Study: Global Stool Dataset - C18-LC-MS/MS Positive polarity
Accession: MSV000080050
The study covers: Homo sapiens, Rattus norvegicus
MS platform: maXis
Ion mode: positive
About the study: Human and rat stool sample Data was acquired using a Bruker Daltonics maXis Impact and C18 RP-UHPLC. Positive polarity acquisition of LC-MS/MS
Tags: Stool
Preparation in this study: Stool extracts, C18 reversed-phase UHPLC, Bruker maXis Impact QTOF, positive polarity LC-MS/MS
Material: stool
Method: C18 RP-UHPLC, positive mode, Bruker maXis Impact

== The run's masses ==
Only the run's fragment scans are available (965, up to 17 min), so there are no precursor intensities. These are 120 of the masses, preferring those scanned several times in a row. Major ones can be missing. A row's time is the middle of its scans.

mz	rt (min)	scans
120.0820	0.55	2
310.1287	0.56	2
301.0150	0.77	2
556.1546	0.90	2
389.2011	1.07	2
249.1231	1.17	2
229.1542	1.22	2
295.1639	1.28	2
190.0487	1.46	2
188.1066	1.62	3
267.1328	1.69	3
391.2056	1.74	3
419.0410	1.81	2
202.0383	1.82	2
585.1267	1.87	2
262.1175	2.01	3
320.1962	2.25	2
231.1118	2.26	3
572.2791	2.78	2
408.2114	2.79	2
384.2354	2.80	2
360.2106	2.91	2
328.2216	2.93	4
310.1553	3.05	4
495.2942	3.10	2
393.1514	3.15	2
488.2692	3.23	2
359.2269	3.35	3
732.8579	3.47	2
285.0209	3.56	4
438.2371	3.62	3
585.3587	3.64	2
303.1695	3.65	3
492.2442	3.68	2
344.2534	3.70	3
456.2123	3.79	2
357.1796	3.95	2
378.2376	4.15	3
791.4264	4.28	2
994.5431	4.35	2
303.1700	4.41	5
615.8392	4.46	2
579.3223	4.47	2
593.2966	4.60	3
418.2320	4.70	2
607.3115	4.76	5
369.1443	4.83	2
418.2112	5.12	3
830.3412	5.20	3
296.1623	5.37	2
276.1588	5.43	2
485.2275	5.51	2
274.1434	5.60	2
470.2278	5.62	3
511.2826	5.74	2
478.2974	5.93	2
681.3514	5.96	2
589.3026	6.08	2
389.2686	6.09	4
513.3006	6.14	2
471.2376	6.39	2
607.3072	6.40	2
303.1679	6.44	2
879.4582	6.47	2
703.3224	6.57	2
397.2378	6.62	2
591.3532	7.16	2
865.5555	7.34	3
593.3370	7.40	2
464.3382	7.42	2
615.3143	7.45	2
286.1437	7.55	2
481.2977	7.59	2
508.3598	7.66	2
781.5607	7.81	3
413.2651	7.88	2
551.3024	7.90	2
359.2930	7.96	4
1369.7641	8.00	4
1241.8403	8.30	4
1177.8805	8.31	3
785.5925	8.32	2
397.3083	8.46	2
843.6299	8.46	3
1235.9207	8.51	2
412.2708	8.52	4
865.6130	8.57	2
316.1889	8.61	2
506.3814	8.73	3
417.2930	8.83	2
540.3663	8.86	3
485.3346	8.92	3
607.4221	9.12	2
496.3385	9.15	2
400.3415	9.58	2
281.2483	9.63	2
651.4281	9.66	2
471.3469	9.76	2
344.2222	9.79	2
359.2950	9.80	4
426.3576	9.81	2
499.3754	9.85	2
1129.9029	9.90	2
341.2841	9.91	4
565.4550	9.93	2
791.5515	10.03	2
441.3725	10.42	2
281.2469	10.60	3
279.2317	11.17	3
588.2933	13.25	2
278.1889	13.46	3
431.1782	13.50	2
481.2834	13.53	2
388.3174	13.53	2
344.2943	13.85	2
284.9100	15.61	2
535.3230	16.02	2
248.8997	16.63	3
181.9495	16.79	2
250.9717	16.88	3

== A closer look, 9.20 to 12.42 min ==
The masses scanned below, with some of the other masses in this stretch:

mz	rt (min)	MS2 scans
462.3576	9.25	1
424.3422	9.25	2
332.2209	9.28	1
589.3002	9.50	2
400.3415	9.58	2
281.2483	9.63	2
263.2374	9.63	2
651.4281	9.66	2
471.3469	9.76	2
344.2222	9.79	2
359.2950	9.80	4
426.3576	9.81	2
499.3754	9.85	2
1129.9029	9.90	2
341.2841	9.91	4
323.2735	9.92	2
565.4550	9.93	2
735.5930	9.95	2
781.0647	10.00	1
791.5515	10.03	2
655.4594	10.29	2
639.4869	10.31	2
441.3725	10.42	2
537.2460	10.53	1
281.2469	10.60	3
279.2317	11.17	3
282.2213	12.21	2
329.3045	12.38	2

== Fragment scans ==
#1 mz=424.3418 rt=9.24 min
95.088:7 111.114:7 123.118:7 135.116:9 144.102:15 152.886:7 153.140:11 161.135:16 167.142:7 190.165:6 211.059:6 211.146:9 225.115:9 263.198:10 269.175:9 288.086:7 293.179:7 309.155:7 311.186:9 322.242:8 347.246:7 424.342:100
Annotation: Best ion formula, uncertain: C25H46NO4+. A better scan would help confirm this.

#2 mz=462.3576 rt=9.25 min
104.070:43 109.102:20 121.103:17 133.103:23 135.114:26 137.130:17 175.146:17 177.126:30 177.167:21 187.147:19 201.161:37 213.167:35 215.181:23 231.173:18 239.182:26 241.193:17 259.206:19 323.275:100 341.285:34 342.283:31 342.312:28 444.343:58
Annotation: Best ion formula, uncertain: C28H48NO4+.
Fragment ions:
  m/z 104.070 C4H10NO2+
  m/z 109.102 C8H13+
  m/z 135.114 C10H15+
  m/z 137.130 C10H17+
  m/z 175.146 C13H19+
  m/z 177.126 C12H17O+
  m/z 187.147 C14H19+
  m/z 201.161 C15H21+
  m/z 215.181 C16H23+
  m/z 231.173 C16H23O+
  m/z 241.193 C18H25+
  m/z 259.206 C18H27O+
  m/z 341.285 C24H37O+
  m/z 444.343 C28H46NO3+ (loss of H2O)

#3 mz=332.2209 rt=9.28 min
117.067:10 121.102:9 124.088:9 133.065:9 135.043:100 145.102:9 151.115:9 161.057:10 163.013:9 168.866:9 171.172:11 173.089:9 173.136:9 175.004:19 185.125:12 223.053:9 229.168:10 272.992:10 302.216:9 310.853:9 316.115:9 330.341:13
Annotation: Best ion formula, uncertain: C20H30NO3+.
Fragment ions:
  m/z 121.102 C9H13+
  m/z 133.065 C9H9O+
  m/z 135.043 C8H7O2+
  m/z 145.102 C11H13+
  m/z 171.172 C11H23O+

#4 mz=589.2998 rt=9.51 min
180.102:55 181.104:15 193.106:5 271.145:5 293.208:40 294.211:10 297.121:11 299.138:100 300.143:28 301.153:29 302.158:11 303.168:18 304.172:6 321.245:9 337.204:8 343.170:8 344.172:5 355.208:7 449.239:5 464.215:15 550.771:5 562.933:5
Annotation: Tentatively C=CC1=C(C)C(Cc2[nH]c(Cc3[nH]c(C=C4NC(=O)C(C)=C4CC)c(C)c3CCC(=O)O)c(CCC(=O)O)c2C)NC1=O or a related isomer (C33H40N4O6, [M+H]+). Class: Tetrapyrroles and derivatives.
Fragment ions:
  m/z 180.102 C10H14NO2+
  m/z 299.138 C17H19N2O3+
  m/z 301.153 C17H21N2O3+
  m/z 343.170 C24H23O2+

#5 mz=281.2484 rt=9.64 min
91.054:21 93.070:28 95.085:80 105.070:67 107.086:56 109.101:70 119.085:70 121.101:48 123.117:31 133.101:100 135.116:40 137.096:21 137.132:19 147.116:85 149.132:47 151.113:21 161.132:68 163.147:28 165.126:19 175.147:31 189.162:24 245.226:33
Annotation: [M+H]+ of C18H32O2. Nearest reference: FA 18:2; the fit is partial.
Fragment ions:
  m/z 91.054 C7H7+
  m/z 93.070 C7H9+
  m/z 95.085 C7H11+
  m/z 105.070 C8H9+
  m/z 107.086 C8H11+
  m/z 109.101 C8H13+
  m/z 119.085 C9H11+
  m/z 121.101 C9H13+
  m/z 123.117 C9H15+
  m/z 133.101 C10H13+
  m/z 135.116 C10H15+
  m/z 137.096 C9H13O+
  m/z 137.132 C10H17+
  m/z 147.116 C11H15+
  m/z 149.132 C11H17+
  m/z 151.113 C10H15O+
  m/z 163.147 C12H19+
  m/z 165.126 C11H17O+
  m/z 245.226 C18H29+ (loss of 2 H2O)

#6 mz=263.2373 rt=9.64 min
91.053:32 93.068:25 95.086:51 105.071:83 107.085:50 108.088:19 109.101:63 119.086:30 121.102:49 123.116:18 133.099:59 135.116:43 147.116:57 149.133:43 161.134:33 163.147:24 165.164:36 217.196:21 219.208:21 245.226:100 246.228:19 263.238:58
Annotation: Comes out with scan 5, and together they fit one molecule, C18H32O2, as [M+H]+ there and [M+H-H2O]+ here. That would make the ion C18H31O+.
Fragment ions:
  m/z 91.053 C7H7+
  m/z 93.068 C7H9+
  m/z 95.086 C7H11+
  m/z 105.071 C8H9+
  m/z 107.085 C8H11+
  m/z 109.101 C8H13+
  m/z 119.086 C9H11+
  m/z 121.102 C9H13+
  m/z 123.116 C9H15+
  m/z 133.099 C10H13+
  m/z 135.116 C10H15+
  m/z 147.116 C11H15+
  m/z 149.133 C11H17+
  m/z 163.147 C12H19+
  m/z 165.164 C12H21+ (loss of C6H10O)
  m/z 217.196 C16H25+ (loss of C2H6O)
  m/z 219.208 C16H27+ (loss of C2H4O)
  m/z 245.226 C18H29+ (loss of H2O)
  m/z 263.238 C18H31O+ (precursor)

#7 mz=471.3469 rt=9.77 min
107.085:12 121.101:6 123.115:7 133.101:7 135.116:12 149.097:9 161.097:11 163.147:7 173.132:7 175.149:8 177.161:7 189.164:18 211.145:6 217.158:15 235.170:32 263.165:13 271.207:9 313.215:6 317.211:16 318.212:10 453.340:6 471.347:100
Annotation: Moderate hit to enoxolone, CC1(C(=O)O)CCC2(C)CCC3(C)C(=CC(=O)C4C5(C)CCC(O)C(C)(C)C5CCC43C)C2C1; C30H46O4 as [M+H]+. The formula is firmer than the structure. Could also be CC1(C(=O)O)CCC2(C)CCC3(C)C(=C2C1)CC(=O)C1C2(C)CCC(O)C(C)(C)C2CCC13C.
Fragment ions:
  m/z 107.085 C8H11+
  m/z 121.101 C9H13+
  m/z 123.115 C9H15+
  m/z 133.101 C10H13+
  m/z 135.116 C10H15+
  m/z 149.097 C10H13O+
  m/z 173.132 C13H17+
  m/z 175.149 C13H19+
  m/z 189.164 C14H21+
  m/z 217.158 C15H21O+
  m/z 235.170 C15H23O2+
  m/z 263.165 C16H23O3+
  m/z 271.207 C19H27O+
  m/z 317.211 C20H29O3+
  m/z 453.340 C30H45O3+ (loss of H2O)
  m/z 471.347 C30H47O4+ (precursor)

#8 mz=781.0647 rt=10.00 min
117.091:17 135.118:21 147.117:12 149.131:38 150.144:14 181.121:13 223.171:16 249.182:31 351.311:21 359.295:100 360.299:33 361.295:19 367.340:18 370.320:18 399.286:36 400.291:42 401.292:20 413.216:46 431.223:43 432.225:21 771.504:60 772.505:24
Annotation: Fragments with one fitting formula: 135.118 C10H15+.

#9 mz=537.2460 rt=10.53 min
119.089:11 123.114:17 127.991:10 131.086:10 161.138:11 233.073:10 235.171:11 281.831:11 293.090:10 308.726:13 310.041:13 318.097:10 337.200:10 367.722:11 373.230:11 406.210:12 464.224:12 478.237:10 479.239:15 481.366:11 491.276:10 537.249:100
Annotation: Best ion formula, uncertain: C32H33N4O4+. A better scan would help confirm this.

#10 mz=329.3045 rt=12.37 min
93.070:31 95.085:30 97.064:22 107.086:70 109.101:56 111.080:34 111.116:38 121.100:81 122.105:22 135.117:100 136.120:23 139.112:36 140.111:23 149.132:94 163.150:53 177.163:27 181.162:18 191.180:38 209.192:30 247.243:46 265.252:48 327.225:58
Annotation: C20H41O3+; most likely C20H40O3 as [M+H]+. No structure assigned.
Possible structures for C20H40O3 [M+H]+ (probability):
  ethyl 18-hydroxyoctadecanoate, CCOC(=O)CCCCCCCCCCCCCCCCCO 0.08
  ethyl 12-hydroxyoctadecanoate, CCCCCCC(O)CCCCCCCCCCC(=O)OCC 0.06
  ethyl 10-hydroxyoctadecanoate, CCCCCCCCC(O)CCCCCCCCC(=O)OCC 0.04
  something else 0.82
Fragment ions:
  m/z 93.070 C7H9+
  m/z 95.085 C7H11+
  m/z 97.064 C6H9O+
  m/z 107.086 C8H11+
  m/z 109.101 C8H13+
  m/z 111.080 C7H11O+
  m/z 111.116 C8H15+
  m/z 121.100 C9H13+
  m/z 135.117 C10H15+
  m/z 139.112 C9H15O+
  m/z 149.132 C11H17+
  m/z 177.163 C13H21+
  m/z 247.243 C18H31+
  m/z 265.252 C18H33O+

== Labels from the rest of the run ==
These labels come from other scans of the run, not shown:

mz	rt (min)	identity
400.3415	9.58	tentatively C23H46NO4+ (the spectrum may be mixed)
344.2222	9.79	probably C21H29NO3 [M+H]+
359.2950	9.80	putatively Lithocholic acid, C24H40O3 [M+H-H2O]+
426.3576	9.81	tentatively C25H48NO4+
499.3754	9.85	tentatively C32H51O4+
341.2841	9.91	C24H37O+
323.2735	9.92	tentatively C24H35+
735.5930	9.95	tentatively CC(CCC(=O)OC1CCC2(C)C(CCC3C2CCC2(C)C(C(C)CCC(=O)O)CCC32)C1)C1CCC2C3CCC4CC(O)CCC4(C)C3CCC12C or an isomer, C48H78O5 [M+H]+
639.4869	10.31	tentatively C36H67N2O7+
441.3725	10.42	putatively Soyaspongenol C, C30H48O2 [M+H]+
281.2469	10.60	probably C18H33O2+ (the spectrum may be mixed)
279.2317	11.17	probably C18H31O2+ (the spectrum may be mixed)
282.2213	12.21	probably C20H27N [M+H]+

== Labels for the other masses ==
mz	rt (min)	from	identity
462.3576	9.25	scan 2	tentatively C28H48NO4+
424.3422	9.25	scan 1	tentatively C25H46NO4+
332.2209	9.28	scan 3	tentatively C20H30NO3+
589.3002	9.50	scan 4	tentatively C=CC1=C(C)C(Cc2[nH]c(Cc3[nH]c(C=C4NC(=O)C(C)=C4CC)c(C)c3CCC(=O)O)c(CCC(=O)O)c2C)NC1=O or an isomer, C33H40N4O6 [M+H]+
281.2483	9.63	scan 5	tentatively FA 18:2 or an isomer, C18H32O2 [M+H]+
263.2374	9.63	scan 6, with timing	probably [M+H-H2O]+ of the molecule that gives 281.2483 (tentatively FA 18:2 or an isomer)
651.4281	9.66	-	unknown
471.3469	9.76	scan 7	tentatively enoxolone or an isomer, C30H46O4 [M+H]+
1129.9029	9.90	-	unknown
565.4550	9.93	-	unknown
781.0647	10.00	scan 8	unknown
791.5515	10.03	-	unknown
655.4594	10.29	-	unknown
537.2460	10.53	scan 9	tentatively C32H33N4O4+
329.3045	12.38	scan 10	probably C20H40O3 [M+H]+

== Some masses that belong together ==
- At 9.63 min, 2 masses probably come from one molecule, tentatively FA 18:2 or an isomer (C18H32O2): 281.2483 [M+H]+ and 263.2374 [M+H-H2O]+.